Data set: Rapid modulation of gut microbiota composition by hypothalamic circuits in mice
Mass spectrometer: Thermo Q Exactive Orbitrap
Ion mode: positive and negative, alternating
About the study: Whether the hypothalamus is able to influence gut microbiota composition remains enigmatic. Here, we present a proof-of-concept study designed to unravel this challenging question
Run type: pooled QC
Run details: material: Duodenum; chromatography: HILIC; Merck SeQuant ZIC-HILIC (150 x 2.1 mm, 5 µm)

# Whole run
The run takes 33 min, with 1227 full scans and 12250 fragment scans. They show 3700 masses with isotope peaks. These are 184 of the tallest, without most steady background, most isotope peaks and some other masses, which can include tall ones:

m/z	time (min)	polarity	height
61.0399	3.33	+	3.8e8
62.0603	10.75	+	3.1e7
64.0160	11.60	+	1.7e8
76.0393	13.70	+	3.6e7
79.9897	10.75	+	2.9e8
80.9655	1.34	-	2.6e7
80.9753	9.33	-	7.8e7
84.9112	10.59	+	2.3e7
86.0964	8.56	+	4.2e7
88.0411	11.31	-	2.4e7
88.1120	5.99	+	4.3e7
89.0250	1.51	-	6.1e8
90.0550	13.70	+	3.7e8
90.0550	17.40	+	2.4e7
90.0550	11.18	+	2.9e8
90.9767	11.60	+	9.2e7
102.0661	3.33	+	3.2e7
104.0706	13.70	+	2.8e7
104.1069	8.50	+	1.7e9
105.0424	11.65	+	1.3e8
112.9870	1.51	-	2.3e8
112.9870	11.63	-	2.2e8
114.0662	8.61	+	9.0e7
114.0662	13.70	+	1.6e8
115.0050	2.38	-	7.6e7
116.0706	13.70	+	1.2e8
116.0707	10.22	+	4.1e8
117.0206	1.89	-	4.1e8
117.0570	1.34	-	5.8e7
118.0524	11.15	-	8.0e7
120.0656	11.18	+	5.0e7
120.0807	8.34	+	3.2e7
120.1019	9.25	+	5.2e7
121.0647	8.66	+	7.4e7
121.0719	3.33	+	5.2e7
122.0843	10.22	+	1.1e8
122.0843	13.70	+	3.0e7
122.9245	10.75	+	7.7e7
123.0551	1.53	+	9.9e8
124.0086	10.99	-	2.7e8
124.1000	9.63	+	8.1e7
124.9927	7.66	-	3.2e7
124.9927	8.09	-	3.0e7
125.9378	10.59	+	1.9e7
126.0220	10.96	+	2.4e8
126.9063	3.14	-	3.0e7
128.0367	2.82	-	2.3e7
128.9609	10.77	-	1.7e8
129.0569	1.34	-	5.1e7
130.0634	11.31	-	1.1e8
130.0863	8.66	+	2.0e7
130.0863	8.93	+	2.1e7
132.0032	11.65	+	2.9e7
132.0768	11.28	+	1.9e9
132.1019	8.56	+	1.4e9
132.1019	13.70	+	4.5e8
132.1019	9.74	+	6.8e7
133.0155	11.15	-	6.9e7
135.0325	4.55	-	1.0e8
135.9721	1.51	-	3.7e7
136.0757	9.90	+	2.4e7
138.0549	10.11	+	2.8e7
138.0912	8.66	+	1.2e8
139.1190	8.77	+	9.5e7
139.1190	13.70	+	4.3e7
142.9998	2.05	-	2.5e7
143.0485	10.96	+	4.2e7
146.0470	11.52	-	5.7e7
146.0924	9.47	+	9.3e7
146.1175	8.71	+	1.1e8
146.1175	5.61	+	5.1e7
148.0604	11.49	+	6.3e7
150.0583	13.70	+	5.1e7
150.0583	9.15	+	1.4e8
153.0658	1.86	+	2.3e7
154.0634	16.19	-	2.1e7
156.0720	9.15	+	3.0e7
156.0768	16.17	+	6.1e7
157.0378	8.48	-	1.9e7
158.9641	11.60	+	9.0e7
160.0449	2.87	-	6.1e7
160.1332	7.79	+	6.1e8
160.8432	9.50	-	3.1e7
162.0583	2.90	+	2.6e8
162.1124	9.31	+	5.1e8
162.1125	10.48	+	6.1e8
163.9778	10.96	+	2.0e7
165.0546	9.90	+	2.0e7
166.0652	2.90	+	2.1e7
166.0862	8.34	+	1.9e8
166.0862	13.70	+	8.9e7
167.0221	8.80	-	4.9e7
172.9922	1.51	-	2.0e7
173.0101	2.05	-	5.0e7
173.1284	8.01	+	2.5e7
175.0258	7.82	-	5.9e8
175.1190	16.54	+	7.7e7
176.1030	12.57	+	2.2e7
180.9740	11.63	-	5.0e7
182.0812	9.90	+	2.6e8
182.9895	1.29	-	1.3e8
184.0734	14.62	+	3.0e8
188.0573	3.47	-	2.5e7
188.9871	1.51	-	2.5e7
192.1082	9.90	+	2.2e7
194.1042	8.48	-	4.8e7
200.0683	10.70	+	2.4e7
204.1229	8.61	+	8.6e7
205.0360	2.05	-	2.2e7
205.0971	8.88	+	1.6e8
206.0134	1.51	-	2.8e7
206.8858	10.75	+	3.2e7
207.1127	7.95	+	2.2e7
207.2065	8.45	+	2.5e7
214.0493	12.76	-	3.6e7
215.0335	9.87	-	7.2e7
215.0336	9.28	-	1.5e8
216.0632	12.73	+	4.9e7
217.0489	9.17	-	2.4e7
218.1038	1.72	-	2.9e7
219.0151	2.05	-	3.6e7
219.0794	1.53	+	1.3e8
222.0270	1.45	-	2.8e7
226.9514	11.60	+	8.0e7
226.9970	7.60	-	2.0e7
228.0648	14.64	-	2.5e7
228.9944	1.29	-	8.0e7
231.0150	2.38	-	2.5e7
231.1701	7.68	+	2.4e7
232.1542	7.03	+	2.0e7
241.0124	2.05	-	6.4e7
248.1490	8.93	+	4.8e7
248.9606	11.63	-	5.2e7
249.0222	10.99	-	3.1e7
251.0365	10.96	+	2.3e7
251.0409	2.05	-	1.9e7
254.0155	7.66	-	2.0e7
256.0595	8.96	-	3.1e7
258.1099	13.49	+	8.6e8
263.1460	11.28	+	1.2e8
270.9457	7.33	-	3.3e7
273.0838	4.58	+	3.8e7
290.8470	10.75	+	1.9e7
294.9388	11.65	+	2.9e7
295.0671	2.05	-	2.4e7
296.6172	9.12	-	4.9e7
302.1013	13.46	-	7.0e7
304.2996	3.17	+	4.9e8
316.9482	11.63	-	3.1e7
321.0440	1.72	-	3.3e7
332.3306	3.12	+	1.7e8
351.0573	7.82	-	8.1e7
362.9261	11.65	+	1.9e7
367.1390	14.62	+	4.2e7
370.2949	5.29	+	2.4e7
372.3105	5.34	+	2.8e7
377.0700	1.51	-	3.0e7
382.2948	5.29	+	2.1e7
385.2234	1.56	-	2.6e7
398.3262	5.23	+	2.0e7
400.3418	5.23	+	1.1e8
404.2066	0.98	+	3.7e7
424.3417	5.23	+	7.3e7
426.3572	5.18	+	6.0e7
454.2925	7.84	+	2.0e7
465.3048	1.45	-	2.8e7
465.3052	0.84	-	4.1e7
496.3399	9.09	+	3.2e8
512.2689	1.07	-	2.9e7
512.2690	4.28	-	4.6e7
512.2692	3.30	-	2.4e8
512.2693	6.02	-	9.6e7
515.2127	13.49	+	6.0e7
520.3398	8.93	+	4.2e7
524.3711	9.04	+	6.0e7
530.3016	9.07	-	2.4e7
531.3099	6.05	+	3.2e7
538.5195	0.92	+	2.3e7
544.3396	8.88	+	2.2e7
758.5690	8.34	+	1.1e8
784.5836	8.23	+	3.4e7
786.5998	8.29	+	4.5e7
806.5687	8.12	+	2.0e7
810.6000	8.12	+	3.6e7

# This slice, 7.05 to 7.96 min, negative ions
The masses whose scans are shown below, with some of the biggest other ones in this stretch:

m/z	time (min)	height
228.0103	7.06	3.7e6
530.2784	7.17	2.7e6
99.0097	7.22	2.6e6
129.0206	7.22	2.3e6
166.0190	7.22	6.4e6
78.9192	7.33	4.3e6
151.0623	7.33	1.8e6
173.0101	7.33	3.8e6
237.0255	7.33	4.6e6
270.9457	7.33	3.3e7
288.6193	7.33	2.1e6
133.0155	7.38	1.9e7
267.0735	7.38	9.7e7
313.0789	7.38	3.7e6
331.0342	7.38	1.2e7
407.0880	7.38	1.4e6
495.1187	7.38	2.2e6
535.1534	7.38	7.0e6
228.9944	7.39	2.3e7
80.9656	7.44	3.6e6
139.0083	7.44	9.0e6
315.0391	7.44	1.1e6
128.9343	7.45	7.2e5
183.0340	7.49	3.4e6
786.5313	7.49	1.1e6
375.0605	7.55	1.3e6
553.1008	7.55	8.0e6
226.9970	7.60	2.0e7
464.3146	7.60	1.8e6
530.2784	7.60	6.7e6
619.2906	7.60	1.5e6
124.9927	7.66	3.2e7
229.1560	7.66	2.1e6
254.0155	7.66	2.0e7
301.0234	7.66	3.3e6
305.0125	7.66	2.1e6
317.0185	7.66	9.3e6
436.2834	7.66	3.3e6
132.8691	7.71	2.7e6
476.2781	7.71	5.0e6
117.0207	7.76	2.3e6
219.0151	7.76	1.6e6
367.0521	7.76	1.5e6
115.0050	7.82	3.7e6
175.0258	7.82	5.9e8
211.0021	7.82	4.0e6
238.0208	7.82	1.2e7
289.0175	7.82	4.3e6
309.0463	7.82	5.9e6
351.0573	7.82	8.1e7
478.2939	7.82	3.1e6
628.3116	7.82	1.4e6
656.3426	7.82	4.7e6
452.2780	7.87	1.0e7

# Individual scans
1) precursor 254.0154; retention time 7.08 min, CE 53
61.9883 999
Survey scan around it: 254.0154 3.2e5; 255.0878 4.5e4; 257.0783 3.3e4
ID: Candidate ion formulas, none certain: C7H12NO5S2- 0.18.

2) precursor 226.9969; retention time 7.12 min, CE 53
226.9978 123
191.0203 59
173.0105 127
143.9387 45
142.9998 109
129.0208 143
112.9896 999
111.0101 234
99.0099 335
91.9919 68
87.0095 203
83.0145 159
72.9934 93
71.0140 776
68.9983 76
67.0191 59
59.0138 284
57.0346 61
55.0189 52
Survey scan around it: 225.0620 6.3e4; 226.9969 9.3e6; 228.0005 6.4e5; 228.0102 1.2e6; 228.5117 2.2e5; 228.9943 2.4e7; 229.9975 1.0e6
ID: Neutral losses: H3PO4 to 129.0208. Fragments with one fitting formula: 72.9934 C2HO3-, 71.0140 C3H3O2-, 67.0191 C4H3O-, 59.0138 C2H3O2-, 57.0346 C3H5O-, 55.0189 C3H3O-.

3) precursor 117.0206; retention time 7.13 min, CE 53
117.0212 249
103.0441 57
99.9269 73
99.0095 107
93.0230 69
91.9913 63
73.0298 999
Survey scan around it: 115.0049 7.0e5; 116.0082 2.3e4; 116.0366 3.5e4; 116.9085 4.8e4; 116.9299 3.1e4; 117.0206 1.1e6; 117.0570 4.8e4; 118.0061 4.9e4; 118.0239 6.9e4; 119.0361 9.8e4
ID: Neutral losses: H2O to 99.0095, CO2 to 73.0298. Fragments with one fitting formula: 73.0298 C3H5O2-.

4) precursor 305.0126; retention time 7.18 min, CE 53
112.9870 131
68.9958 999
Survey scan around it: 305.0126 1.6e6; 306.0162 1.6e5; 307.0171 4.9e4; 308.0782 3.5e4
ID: C8H8F3O9-; most likely C6H8O7 as [M+CF3COO]-. No structure assigned. This ion alone may not settle the call.
Peak formulas, by exact mass:
  m/z 68.9958 CF3-

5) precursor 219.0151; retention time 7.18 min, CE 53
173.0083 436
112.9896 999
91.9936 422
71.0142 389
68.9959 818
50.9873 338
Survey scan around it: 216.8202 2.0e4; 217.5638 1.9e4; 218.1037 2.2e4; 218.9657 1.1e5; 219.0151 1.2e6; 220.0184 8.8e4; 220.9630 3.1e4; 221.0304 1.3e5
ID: Best ion formula, uncertain: C7H7O8-. This scan alone may not settle the call. Much of the strong signal is not assigned to this ion.

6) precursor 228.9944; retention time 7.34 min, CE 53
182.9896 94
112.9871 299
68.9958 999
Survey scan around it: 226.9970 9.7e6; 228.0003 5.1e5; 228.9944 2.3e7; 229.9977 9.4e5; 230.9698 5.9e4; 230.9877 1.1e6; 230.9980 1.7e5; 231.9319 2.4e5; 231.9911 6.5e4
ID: Best ion formula, uncertain: C4H3F6O4-.
Peak formulas, by exact mass:
  m/z 68.9958 CF3-
  m/z 182.9896 C3HF6O2- (CH2O2 lost)

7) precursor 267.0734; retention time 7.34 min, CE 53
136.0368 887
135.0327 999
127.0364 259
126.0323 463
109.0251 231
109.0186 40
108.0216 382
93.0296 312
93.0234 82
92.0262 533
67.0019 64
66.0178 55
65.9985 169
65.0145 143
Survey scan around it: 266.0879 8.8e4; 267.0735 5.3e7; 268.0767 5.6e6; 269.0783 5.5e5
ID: Likely Inosine, O=c1nc[nH]c2c1ncn2C1OC(CO)C(O)C1O (C10H12N4O5, [M-H]-). Likely class: Purine nucleosides.
Peak formulas, by exact mass:
  m/z 65.0145 C3HN2-
  m/z 65.9985 C3NO-
  m/z 92.0262 C4H2N3-
  m/z 108.0216 C6H4O2-•
  m/z 126.0323 C6H6O3-•
  m/z 135.0327 C7H5NO2-•
Chance of each structure for C10H12N4O5 [M-H]-:
  Inosine, O=c1nc[nH]c2c1ncn2C1OC(CO)C(O)C1O: 72%
  2-(hydroxymethyl)-5-(7H-purin-6-yloxy)oxolane-3,4-diol, OCC1OC(Oc2ncnc3nc[nH]c23)C(O)C1O: 4%
  other: 24%

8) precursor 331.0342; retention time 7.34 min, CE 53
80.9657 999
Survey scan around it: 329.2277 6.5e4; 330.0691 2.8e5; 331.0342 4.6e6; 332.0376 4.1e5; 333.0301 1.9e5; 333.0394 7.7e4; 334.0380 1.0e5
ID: Reads as inorganic or metal-containing ion. This scan alone may not settle the call.

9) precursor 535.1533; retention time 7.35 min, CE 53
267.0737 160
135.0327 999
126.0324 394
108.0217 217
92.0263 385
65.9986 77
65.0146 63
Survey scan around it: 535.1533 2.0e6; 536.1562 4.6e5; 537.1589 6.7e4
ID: Comes out with scan 7, and the two masses fit one molecule, C10H12N4O5, as [M-H]- there and [2M-H]- here. So this ion is probably C20H23N8O10-.
Peak formulas, by exact mass:
  m/z 65.0146 C3HN2-
  m/z 65.9986 C3NO-
  m/z 92.0263 C4H2N3-
  m/z 108.0217 C6H4O2-•
  m/z 126.0324 C6H6O3-•
  m/z 135.0327 C7H5NO2-•
  m/z 267.0737 C10H11N4O5-

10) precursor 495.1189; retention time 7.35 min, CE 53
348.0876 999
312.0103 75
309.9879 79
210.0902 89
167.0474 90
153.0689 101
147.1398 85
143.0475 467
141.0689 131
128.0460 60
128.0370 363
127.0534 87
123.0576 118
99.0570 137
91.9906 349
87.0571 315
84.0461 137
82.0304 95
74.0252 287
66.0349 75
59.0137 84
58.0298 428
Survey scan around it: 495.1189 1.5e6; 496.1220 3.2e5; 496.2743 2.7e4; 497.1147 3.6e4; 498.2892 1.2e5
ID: Fragments with one fitting formula: 74.0252 C2H4NO2-, 66.0349 C4H4N-, 59.0137 C2H3O2-, 58.0298 C2H4NO-. Possible markers: 74.0252 (glycinate).

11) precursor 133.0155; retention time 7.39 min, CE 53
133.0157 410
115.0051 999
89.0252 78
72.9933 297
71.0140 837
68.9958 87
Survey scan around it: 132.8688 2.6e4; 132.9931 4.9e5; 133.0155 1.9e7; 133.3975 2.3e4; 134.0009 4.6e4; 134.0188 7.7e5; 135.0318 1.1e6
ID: Best ion formula, uncertain: C5HN4O-. This scan alone may not settle the call.

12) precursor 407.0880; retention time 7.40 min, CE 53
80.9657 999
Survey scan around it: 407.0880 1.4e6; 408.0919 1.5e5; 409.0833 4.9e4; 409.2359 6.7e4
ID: Reads as inorganic or metal-containing ion.

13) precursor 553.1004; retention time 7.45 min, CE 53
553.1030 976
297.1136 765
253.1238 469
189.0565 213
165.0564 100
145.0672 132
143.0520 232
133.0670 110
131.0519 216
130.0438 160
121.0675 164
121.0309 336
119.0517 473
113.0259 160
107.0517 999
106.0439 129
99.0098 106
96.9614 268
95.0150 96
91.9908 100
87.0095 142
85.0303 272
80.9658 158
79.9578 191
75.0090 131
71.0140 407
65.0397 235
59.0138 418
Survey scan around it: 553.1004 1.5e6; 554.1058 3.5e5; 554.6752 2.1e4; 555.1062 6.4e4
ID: C24H25O13S-; most likely C24H26O13S as [M-H]-. No structure assigned.
Peak formulas, by exact mass:
  m/z 59.0138 C2H3O2-
  m/z 65.0397 C5H5-
  m/z 71.0140 C3H3O2-
  m/z 75.0090 C2H3O3-
  m/z 80.9658 HO3S-
  m/z 85.0303 C4H5O2-
  m/z 87.0095 C3H3O3-
  m/z 99.0098 C4H3O3-
  m/z 165.0564 C9H9O3-
  m/z 189.0565 C11H9O3-
  m/z 253.1238 C17H17O2-
  m/z 297.1136 C18H17O4-
  m/z 553.1030 C24H25O13S- precursor

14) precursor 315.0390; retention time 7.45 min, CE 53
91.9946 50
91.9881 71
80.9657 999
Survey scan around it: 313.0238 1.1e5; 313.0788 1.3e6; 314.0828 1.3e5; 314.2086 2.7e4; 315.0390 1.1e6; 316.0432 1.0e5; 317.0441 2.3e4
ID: Candidate ion formulas, none certain: C9H15O10S- 0.22.

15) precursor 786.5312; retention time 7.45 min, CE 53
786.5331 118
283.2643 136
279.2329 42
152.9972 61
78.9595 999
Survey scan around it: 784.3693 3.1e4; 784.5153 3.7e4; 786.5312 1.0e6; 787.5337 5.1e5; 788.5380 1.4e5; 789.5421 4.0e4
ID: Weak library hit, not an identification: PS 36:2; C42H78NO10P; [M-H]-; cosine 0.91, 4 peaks.

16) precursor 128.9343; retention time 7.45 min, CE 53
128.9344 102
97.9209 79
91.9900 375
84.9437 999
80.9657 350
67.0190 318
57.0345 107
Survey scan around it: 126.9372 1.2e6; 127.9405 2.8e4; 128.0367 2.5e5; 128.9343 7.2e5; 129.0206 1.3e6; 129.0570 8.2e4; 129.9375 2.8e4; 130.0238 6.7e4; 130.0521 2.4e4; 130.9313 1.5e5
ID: Reads as inorganic or metal-containing ion. The spectrum may be mixed.

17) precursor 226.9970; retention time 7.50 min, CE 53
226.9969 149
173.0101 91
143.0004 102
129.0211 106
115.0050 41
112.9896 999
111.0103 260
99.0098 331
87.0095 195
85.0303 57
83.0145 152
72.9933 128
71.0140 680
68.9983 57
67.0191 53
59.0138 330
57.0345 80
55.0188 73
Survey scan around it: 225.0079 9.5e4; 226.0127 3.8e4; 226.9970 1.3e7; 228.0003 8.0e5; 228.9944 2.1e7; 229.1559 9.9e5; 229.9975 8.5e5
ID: This mass peaks at the same time as that of scan 4, and together they fit one molecule, C6H8O7, as [M+CF3COO]- there and [M+Cl]- here. From this scan alone: Neutral losses: H3PO4 to 129.0211. Fragments with one fitting formula: 72.9933 C2HO3-, 71.0140 C3H3O2-, 67.0191 C4H3O-, 59.0138 C2H3O2-, 57.0345 C3H5O-, 55.0188 C3H3O-.

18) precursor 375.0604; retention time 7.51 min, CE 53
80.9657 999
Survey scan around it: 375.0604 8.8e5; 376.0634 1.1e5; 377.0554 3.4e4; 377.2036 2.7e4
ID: Best ion formula, uncertain: C11H19O12S-. This scan alone may not settle the call.
Peak formulas, by exact mass:
  m/z 80.9657 HO3S-

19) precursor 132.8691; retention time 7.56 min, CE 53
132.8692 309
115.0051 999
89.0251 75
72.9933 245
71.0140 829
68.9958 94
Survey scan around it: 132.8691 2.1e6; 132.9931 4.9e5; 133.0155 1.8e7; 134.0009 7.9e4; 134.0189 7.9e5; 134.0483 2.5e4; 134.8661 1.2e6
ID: Unassigned. The spectrum may be mixed.

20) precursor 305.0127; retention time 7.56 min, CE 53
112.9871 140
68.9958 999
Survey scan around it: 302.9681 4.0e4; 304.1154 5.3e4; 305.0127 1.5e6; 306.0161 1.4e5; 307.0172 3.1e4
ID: C8H8F3O9-; most likely C6H8O7 as [M+CF3COO]-. No structure assigned. This ion alone may not settle the call.
Peak formulas, by exact mass:
  m/z 68.9958 CF3-

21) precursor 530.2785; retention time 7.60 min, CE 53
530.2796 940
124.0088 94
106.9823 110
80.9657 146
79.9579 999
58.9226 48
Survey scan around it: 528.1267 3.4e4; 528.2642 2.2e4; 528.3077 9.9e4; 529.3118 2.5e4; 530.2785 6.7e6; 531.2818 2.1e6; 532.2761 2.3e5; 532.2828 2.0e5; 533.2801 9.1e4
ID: C26H44NO8S-; most likely C26H45NO8S as [M-H]-. No structure assigned. Likely class: Steroids and steroid derivatives.
Peak formulas, by exact mass:
  m/z 80.9657 HO3S-
  m/z 530.2796 C26H44NO8S- precursor

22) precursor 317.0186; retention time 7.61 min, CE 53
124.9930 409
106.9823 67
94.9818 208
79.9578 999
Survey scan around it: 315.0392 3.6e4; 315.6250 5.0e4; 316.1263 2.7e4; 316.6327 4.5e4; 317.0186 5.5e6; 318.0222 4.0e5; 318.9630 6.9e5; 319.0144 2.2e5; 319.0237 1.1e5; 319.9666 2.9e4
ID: Reads as inorganic or metal-containing ion.

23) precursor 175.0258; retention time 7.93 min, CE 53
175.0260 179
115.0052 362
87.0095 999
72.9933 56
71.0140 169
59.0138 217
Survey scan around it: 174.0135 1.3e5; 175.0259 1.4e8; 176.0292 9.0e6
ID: Ion formula C6H7O6-; adduct and structure open.
Peak formulas, by exact mass:
  m/z 59.0138 C2H3O2-
  m/z 71.0140 C3H3O2-
  m/z 72.9933 C2HO3-
  m/z 87.0095 C3H3O3- (C3H4O3 lost)
  m/z 175.0260 C6H7O6- precursor

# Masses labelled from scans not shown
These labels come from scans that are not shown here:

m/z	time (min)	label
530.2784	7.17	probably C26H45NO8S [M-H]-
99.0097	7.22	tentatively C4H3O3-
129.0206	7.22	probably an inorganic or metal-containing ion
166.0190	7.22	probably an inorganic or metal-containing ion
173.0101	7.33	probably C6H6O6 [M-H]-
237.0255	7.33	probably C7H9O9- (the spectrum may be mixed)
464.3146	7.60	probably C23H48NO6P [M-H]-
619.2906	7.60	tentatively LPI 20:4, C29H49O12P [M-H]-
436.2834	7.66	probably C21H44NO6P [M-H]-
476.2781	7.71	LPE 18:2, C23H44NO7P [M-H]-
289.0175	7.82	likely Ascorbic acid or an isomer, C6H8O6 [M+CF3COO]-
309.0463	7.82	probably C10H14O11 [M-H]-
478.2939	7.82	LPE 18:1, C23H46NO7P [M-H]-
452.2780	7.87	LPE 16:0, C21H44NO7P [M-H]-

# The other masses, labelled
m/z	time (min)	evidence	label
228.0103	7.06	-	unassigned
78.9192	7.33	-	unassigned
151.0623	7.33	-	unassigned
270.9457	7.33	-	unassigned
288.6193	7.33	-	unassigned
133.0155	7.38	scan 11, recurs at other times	tentatively C5HN4O- (perhaps background, or a peak's tail)
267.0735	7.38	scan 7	likely Inosine, C10H12N4O5 [M-H]-
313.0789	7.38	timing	probably [M+HCOO]- of the molecule that gives 267.0735 (likely Inosine)
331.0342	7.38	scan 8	probably an inorganic or metal-containing ion
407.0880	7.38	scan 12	probably an inorganic or metal-containing ion
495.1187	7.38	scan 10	unassigned
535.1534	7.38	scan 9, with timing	probably [2M-H]- of the molecule that gives 267.0735 (likely Inosine)
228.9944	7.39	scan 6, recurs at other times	tentatively C4H3F6O4- (perhaps background, or a peak's tail)
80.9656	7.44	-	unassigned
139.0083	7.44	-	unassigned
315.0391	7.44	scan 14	unassigned
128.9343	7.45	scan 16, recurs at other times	probably an inorganic or metal-containing ion (perhaps background, or a peak's tail)
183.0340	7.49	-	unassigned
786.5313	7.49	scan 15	unassigned
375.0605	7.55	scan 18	tentatively C11H19O12S-
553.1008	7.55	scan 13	probably C24H26O13S [M-H]-
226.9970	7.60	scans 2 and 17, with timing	probably [M+Cl]- of the molecule that gives 305.0125 (C6H8O7)
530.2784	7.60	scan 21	probably C26H45NO8S [M-H]-
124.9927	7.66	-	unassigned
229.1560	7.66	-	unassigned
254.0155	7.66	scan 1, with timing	probably [M+NO3]- of the molecule that gives 305.0125 (C6H8O7)
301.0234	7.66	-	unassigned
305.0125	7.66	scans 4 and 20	probably C6H8O7 [M+CF3COO]-
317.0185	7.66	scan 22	probably an inorganic or metal-containing ion
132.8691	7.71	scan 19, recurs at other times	unassigned (perhaps background, or a peak's tail)
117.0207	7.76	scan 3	unassigned
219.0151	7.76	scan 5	tentatively C7H7O8- (the spectrum may be mixed)
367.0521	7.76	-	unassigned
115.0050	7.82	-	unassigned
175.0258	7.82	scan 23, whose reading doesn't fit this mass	unassigned
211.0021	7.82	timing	probably [M+Cl]- of the molecule that gives 289.0175 (likely Ascorbic acid or an isomer)
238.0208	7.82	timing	probably [M+NO3]- of the molecule that gives 289.0175 (likely Ascorbic acid or an isomer)
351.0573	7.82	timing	probably [2M-H]- of the molecule that gives 289.0175 (likely Ascorbic acid or an isomer)
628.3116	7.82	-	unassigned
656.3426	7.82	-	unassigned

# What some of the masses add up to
- At 7.38 min, 3 masses probably come from one molecule, likely Inosine (C10H12N4O5): 267.0735 [M-H]-, 313.0789 [M+HCOO]- and 535.1534 [2M-H]-.
- At 7.66 min, 3 masses probably come from one molecule, C6H8O7: 305.0125 [M+CF3COO]-, 226.9970 [M+Cl]- and 254.0155 [M+NO3]-.
- At 7.82 min, 4 masses probably come from one molecule, likely Ascorbic acid or an isomer (C6H8O6): 289.0175 [M+CF3COO]-, 211.0021 [M+Cl]-, 238.0208 [M+NO3]- and 351.0573 [2M-H]-.